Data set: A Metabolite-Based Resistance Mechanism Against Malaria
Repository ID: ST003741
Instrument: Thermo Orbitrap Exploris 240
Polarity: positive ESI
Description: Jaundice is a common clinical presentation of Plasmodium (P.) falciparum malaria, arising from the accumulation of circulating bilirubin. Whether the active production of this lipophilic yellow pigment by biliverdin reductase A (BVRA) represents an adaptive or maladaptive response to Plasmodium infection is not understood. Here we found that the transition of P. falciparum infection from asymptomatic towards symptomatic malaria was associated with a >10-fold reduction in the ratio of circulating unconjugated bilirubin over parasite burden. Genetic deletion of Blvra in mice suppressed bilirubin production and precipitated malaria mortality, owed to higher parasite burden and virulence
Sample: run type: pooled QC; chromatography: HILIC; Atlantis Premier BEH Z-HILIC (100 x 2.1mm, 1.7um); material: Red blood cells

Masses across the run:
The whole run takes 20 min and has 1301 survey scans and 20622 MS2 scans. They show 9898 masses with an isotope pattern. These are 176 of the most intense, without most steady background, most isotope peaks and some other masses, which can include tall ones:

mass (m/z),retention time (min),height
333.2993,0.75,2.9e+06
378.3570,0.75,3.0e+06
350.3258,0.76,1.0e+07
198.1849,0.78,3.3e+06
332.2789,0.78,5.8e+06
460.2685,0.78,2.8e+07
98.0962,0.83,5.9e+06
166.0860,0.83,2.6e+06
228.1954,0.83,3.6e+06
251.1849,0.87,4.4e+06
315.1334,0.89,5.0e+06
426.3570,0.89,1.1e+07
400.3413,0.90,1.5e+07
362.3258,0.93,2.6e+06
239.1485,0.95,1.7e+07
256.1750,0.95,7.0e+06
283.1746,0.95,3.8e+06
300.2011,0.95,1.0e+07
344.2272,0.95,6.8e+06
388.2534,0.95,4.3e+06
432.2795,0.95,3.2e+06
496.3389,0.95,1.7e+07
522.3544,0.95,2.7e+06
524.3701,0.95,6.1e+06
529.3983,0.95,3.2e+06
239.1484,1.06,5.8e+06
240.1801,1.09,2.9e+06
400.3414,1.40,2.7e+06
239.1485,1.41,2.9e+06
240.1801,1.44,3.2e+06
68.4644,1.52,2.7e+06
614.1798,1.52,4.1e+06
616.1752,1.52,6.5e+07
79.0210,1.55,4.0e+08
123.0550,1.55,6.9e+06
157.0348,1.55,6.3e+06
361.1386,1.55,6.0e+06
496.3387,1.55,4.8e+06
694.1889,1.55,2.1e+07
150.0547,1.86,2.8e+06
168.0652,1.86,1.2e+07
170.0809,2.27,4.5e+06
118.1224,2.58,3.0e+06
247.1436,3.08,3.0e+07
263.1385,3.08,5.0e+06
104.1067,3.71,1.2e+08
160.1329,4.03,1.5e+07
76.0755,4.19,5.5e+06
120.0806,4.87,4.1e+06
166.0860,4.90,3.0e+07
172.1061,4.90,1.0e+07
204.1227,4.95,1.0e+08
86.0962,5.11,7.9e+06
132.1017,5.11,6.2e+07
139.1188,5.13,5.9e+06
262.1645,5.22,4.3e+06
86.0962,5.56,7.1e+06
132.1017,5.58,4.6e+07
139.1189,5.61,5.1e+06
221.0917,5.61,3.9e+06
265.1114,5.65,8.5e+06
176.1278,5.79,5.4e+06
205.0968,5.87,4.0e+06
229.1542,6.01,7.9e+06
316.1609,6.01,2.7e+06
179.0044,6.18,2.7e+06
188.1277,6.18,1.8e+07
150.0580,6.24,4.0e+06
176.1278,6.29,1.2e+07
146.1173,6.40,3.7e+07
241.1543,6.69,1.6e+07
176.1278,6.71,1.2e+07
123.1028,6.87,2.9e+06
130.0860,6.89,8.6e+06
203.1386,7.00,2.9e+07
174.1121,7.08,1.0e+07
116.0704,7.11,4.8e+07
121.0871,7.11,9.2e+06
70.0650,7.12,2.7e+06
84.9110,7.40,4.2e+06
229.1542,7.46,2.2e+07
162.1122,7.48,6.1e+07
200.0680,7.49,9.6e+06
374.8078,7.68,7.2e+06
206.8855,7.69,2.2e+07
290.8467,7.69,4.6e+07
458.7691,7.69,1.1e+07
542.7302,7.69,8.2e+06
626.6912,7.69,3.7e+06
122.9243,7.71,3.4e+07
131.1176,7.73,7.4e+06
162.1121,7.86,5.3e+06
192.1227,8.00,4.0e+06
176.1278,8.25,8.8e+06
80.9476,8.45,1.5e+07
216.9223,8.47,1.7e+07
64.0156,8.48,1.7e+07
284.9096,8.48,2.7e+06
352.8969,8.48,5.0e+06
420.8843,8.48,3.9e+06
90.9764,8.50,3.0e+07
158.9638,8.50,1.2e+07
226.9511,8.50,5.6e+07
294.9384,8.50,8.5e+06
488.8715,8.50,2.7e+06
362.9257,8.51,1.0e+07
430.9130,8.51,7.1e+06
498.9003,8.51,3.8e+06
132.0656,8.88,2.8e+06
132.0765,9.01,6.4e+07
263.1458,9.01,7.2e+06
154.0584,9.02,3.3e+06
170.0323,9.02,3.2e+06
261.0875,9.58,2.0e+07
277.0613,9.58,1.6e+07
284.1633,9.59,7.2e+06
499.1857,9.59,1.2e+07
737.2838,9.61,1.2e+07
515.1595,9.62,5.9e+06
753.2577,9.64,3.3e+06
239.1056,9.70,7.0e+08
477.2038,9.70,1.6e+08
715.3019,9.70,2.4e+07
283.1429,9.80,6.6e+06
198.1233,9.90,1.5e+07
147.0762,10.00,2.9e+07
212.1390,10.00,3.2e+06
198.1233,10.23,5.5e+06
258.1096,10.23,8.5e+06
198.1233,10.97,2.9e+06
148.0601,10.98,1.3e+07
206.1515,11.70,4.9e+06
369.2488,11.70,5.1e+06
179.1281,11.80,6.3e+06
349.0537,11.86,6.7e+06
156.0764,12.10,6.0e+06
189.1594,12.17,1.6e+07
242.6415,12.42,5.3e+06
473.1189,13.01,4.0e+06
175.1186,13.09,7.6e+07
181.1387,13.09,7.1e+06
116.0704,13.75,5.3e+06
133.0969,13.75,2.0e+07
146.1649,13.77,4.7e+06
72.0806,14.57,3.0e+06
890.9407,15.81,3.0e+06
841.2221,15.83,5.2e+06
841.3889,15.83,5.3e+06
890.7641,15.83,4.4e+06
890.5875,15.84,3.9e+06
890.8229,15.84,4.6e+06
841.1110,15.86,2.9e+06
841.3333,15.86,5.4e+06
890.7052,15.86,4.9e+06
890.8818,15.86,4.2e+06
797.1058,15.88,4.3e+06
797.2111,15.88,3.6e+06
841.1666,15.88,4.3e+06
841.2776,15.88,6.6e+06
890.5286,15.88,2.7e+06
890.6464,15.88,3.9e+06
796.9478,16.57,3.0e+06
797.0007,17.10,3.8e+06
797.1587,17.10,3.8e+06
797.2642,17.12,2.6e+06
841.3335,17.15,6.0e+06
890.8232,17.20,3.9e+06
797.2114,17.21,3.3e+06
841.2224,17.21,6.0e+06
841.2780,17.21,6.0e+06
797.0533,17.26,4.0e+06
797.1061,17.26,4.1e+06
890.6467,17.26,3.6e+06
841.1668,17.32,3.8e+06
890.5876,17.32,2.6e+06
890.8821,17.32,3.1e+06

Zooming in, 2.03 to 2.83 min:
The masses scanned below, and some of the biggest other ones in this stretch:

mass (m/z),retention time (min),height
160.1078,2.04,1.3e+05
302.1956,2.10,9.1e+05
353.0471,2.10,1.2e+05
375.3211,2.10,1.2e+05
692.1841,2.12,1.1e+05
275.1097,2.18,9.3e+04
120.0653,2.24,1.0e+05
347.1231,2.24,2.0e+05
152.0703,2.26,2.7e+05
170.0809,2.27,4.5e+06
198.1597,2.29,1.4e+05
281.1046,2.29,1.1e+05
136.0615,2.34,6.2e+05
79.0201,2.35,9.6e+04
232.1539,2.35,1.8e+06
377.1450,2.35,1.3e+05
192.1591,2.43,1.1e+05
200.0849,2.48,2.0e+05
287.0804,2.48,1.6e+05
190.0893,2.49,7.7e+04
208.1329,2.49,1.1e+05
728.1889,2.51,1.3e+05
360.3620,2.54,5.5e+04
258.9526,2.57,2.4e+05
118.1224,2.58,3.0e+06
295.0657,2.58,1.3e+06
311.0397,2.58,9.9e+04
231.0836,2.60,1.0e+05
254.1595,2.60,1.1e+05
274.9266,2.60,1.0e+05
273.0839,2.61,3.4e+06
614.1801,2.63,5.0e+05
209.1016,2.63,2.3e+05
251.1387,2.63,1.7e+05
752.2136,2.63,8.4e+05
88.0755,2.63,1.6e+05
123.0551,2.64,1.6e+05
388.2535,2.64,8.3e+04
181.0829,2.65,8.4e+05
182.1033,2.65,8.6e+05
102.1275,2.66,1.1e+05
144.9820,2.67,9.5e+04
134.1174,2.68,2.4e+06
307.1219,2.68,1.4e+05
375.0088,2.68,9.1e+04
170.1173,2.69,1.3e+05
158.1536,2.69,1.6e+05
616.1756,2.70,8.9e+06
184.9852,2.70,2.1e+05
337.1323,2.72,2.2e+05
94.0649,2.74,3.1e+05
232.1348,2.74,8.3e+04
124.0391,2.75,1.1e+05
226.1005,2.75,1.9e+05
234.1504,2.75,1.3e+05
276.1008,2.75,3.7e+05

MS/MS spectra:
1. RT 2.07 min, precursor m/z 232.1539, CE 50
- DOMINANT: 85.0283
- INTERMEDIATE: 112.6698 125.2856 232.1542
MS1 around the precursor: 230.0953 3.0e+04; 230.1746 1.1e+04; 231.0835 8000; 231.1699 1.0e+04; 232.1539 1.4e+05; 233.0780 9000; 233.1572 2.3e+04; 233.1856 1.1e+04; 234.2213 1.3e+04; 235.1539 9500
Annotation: The ion is C11H22NO4+. A better scan would help confirm this.
Peaks: 85.0283 C4H5O2+ | 232.1542 precursor

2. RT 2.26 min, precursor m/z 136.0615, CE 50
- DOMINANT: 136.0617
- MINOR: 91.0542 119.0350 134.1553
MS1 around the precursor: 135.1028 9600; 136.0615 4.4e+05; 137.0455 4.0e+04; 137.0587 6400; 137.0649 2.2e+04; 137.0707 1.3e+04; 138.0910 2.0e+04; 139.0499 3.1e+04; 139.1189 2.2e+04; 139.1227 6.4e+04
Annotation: The ion is C5H6N5+.
Peaks: 119.0350 C5H3N4+ | 136.0617 precursor

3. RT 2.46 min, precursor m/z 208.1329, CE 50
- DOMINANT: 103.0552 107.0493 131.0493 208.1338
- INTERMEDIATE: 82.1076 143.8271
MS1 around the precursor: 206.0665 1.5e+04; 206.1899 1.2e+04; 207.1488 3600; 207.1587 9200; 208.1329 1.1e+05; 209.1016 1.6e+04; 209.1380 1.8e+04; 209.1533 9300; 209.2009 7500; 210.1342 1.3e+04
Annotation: The ion is C12H18NO2+.
Peaks: 107.0493 C7H7O+ | 131.0493 C9H7O+ | 208.1338 precursor

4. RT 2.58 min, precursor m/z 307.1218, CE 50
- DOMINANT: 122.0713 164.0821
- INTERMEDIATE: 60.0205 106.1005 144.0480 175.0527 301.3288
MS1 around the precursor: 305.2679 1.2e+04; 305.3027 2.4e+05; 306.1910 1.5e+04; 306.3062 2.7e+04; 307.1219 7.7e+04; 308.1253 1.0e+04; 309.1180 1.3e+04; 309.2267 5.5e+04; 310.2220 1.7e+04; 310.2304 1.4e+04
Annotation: Ion C14H19N4O2S+, likely [M]+ of C14H19N4O2S; structure open. Class: Diazines.
Possible structures for C14H19N4O2S [M]+ (probability): CC(=O)Nc1nc(C)ncc1C[n+]1csc(CCO)c1C (in silico) (0.20) | CC(=O)OCCc1sc[n+](Cc2cnc(C)nc2N)c1C (0.09) | CC(=O)Nc1ccc(C[n+]2csc(CCO)c2C)c(N)n1 (0.03) | something else (0.68)
Peaks: 122.0713 C6H8N3+ | 144.0480 C6H10NOS+ | 164.0821 C8H10N3O+ | 175.0527 C6H11N2O2S+

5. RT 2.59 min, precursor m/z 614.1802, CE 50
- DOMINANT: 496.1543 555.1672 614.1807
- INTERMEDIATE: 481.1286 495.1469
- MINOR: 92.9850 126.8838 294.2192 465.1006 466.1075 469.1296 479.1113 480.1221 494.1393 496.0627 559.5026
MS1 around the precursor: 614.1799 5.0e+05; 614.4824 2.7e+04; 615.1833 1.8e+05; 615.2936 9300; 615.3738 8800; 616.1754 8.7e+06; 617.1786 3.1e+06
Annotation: Tentative formulas, best first: C30H34ClN3O7P+ 0.09.

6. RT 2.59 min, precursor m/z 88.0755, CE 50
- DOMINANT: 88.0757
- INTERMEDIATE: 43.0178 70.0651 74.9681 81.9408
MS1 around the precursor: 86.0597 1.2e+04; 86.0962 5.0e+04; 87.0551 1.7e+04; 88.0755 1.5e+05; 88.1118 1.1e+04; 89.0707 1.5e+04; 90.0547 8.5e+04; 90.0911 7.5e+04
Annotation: Ion C4H10NO+, likely [M+H]+ of C4H9NO; structure open.
Possible structures for C4H9NO [M+H]+ (probability): 2-(1-Aziridinyl)ethanol, OCCN1CC1 (0.17) | 3-aminobut-3-en-2-ol, C=C(N)C(C)O (0.04) | something else (0.79)
Peaks: 43.0178 C2H3O+ | 70.0651 C4H8N+ | 88.0757 precursor

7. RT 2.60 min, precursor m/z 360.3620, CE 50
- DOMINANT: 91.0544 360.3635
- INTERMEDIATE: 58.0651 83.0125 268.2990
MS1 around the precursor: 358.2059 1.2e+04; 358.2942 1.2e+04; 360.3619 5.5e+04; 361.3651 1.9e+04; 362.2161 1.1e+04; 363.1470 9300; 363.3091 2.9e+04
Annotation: Tentatively Cetalkonium, CCCCCCCCCCCCCCCC[N+](C)(C)Cc1ccccc1 or a related isomer (C25H46N, [M]+). Class: Benzene and substituted derivatives.
Peaks: 58.0651 C3H8N+ | 91.0544 C7H7+ | 268.2990 C18H38N+ | 360.3635 precursor

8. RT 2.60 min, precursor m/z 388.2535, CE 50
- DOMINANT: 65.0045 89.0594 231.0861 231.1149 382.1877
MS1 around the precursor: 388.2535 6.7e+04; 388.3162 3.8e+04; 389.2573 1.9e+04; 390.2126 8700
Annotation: Best ion formula, uncertain: C16H38NO9+. A better scan would help confirm this. Much of the strong signal is not assigned to this ion.

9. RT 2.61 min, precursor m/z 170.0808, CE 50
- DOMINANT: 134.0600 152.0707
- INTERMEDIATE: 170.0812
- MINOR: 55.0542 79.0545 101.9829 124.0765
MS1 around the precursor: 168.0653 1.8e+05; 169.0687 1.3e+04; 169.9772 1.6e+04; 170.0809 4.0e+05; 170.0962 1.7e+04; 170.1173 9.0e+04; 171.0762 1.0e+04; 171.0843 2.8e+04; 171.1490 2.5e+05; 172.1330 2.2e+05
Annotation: Likely pyridoxine, Cc1ncc(CO)c(CO)c1O (C8H11NO3, [M+H]+). Class: Pyridines and derivatives.
Possible structures for C8H11NO3 [M+H]+ (probability): pyridoxine, Cc1ncc(CO)c(CO)c1O (0.89) | something else (0.11)
Peaks: 55.0542 C4H7+ | 79.0545 C6H7+ | 124.0765 C7H10NO+ | 134.0600 C8H8NO+ | 152.0707 C8H10NO2+ | 170.0812 precursor

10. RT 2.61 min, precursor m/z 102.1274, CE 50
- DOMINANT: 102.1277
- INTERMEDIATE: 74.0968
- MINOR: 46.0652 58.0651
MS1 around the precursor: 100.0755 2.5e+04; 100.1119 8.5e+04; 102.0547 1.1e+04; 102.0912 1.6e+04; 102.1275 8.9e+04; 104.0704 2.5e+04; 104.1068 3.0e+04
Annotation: Tentatively Triethylamine, CCN(CC)CC or a related isomer (C6H15N, [M+H]+). Class: Organonitrogen compounds.
Possible structures for C6H15N [M+H]+ (probability): Triethylamine, CCN(CC)CC (0.48) | something else (0.52)
Peaks: 46.0652 C2H8N+ | 58.0651 C3H8N+ | 74.0968 C4H12N+ | 102.1277 precursor

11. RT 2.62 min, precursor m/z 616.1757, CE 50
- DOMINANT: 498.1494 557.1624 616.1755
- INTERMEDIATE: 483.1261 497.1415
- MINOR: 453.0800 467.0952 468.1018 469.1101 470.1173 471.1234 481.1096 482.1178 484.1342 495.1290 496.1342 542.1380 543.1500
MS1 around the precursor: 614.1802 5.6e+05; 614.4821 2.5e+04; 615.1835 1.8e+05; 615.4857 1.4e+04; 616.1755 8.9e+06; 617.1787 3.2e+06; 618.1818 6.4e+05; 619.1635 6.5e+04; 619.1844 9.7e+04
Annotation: Tentative formulas, best first: C28H30N3O13+ 0.41.

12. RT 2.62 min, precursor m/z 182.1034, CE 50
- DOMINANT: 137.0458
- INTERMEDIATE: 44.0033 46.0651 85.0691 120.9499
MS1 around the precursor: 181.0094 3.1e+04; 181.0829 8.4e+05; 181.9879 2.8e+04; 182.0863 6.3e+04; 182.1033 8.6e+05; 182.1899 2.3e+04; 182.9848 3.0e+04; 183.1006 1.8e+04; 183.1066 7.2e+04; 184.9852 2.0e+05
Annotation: Ion C7H12N5O+, likely [M+H]+ of C7H11N5O; structure open.
Peaks: 46.0651 C2H8N+ | 137.0458 C5H5N4O+

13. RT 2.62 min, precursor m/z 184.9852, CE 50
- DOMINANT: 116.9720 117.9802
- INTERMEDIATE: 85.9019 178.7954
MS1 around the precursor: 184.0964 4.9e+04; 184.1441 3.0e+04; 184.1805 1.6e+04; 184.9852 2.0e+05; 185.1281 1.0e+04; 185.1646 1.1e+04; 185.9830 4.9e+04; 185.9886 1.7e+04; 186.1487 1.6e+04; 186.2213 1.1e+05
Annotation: Likely inorganic or metal-containing ion.

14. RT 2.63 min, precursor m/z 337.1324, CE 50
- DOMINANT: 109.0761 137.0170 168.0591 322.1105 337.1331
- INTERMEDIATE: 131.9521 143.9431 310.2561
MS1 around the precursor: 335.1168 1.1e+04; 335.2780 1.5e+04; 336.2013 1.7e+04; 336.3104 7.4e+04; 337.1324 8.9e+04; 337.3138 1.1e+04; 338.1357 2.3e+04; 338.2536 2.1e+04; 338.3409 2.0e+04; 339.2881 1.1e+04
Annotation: Best ion formula, uncertain: C15H21N4O3S+.
Peaks: 109.0761 C6H9N2+ | 137.0170 C6H5N2S+ | 168.0591 C7H10N3S+ | 337.1331 precursor

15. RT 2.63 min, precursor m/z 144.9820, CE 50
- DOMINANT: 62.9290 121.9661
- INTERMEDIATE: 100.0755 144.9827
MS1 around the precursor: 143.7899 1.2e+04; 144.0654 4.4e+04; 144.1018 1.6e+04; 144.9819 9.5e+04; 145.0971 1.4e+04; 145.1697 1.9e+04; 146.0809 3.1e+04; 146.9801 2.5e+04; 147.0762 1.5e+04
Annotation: Likely inorganic or metal-containing ion. A better scan would help confirm this.

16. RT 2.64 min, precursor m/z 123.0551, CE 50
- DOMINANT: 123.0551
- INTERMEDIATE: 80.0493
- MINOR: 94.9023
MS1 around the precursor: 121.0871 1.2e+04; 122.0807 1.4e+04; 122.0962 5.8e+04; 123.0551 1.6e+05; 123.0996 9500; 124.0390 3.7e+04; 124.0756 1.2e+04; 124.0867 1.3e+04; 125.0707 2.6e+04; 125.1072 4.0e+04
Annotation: Ion C6H7N2O+, likely [M+H]+ of C6H6N2O; structure open. A better scan would help confirm this.
Possible structures for C6H6N2O [M+H]+ (probability): Nicotinamide, NC(=O)c1cccnc1 (0.39) | Isonicotinamide, NC(=O)c1ccncc1 (0.07) | something else (0.54)
Peaks: 80.0493 C5H6N+ | 123.0551 precursor

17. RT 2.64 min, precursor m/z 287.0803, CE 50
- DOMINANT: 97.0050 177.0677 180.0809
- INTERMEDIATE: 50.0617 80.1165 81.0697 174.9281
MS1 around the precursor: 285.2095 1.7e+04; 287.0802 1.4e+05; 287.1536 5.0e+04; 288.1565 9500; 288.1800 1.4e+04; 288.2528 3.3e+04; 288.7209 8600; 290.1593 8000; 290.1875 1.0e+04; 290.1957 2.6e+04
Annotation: Ion C9H21O6P2+, likely [M+H]+ of C9H20O6P2; structure open.
Possible structures for C9H20O6P2 [M+H]+ (probability): CCC1(COP(C)(=O)OC)COP(C)(=O)OC1 (0.39) | something else (0.61)
Peaks: 81.0697 C6H9+ | 97.0050 CH6O3P+ | 177.0677 C7H14O3P+

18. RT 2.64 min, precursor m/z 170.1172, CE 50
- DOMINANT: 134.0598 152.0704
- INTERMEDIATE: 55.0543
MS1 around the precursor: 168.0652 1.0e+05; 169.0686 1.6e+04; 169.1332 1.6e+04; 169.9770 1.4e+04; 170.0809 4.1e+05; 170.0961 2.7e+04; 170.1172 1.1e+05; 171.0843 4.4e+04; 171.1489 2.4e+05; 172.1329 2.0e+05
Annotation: Best ion formula, uncertain: C9H16NO2+. A better scan would help confirm this. Much of the strong signal is not assigned to this ion. The spectrum may be mixed.

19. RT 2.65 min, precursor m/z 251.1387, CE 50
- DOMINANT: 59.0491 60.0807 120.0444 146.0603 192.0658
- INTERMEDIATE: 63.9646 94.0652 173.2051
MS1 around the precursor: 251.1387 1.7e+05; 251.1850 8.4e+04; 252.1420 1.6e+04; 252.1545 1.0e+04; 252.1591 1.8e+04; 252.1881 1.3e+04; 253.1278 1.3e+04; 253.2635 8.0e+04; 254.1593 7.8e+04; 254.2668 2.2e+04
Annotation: The ion is C13H19N2O3+.
Peaks: 59.0491 C3H7O+ | 60.0807 C3H10N+ | 94.0652 C6H8N+ | 120.0444 C7H6NO+ | 146.0603 C9H8NO+ | 192.0658 C10H10NO3+

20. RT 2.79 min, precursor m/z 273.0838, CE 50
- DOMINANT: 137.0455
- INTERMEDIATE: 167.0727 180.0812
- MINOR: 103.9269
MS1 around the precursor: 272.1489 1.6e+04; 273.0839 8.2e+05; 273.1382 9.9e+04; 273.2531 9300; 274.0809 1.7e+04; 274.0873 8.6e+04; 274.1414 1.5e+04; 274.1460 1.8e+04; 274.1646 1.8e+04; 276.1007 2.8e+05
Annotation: Best ion formula, uncertain: C10H9N8O2+.
Peaks: 137.0455 C5H5N4O+

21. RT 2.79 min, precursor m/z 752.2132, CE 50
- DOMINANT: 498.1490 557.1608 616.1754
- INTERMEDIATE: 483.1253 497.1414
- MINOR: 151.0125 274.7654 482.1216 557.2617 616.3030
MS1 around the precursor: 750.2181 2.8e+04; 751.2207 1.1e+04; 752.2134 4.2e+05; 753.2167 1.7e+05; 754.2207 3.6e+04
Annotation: Tentative formulas, best first: C32H38N3O18+ 0.44.

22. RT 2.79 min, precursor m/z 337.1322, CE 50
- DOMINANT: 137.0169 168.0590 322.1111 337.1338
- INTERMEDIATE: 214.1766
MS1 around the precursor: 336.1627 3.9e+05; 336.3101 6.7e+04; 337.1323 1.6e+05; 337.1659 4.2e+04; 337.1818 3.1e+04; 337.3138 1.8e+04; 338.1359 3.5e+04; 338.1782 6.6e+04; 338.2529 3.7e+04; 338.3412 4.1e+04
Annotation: Best ion formula, uncertain: C15H21N4O3S+.
Peaks: 137.0169 C6H5N2S+ | 168.0590 C7H10N3S+ | 337.1338 precursor

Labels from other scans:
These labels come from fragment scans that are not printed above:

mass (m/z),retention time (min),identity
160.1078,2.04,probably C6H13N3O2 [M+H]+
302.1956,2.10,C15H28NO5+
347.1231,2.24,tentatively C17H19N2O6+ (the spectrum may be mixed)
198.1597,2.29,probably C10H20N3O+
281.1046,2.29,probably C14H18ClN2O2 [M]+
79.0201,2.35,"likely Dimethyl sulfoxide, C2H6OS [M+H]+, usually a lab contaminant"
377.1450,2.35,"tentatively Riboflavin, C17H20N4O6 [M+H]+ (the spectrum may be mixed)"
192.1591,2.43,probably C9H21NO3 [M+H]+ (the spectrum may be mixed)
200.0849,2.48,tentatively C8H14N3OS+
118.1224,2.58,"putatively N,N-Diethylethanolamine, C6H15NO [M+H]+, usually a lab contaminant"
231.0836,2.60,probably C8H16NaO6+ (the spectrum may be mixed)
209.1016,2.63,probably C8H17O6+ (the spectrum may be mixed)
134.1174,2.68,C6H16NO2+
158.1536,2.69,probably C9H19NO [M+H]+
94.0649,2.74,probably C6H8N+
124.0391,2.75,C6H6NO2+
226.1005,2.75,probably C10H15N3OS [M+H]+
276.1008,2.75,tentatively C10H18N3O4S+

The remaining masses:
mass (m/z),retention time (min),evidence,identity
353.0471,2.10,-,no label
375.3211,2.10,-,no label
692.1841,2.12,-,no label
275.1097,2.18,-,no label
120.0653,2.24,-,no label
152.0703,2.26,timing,probably [M+H-H2O]+ of the molecule that gives 170.0809 (likely pyridoxine)
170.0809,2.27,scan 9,"likely pyridoxine, C8H11NO3 [M+H]+"
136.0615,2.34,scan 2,C5H6N5+
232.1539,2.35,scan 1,probably C11H22NO4+
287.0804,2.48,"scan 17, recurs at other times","probably C9H20O6P2 [M+H]+ (perhaps background, or a peak's tail)"
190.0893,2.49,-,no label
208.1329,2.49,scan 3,C12H18NO2+
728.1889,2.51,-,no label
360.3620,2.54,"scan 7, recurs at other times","tentatively Cetalkonium or an isomer, C25H46N [M]+, usually a lab contaminant (perhaps background, or a peak's tail)"
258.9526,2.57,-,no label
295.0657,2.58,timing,probably [M+Na]+ of the molecule that gives 273.0839 (tentatively C10H8N8O2)
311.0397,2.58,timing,probably [M+K]+ of the molecule that gives 273.0839 (tentatively C10H8N8O2)
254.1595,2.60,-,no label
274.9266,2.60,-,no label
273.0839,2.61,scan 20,"tentatively C10H9N8O2+, which with 295.0657 and 311.0397 fits [M+H]+ of C10H8N8O2"
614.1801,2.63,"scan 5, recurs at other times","no label (perhaps background, or a peak's tail)"
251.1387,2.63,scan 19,C13H19N2O3+
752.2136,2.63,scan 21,no label
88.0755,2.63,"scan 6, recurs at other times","probably C4H9NO [M+H]+ (perhaps background, or a peak's tail)"
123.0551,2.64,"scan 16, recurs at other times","probably C6H6N2O [M+H]+ (perhaps background, or a peak's tail)"
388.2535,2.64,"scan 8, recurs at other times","tentatively C16H38NO9+ (the spectrum may be mixed) (perhaps background, or a peak's tail)"
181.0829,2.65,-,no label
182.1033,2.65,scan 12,probably C7H11N5O [M+H]+
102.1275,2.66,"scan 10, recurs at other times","tentatively Triethylamine or an isomer, C6H15N [M+H]+, usually a lab contaminant (perhaps background, or a peak's tail)"
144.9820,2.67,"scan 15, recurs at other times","probably an inorganic or metal-containing ion (perhaps background, or a peak's tail)"
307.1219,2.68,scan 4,probably C14H19N4O2S [M]+
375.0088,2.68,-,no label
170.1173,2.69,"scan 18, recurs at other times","tentatively C9H16NO2+ (the spectrum may be mixed) (perhaps background, or a peak's tail)"
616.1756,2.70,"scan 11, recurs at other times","no label (perhaps background, or a peak's tail)"
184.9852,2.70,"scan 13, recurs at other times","probably an inorganic or metal-containing ion (perhaps background, or a peak's tail)"
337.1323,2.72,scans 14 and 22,tentatively C15H21N4O3S+
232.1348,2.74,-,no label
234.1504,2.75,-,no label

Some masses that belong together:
- At 2.27 min, 2 masses probably come from one molecule, likely pyridoxine (C8H11NO3): 170.0809 [M+H]+ and 152.0703 [M+H-H2O]+.
- At 2.61 min, 3 masses probably come from one molecule, C10H8N8O2: 273.0839 [M+H]+, 295.0657 [M+Na]+ and 311.0397 [M+K]+.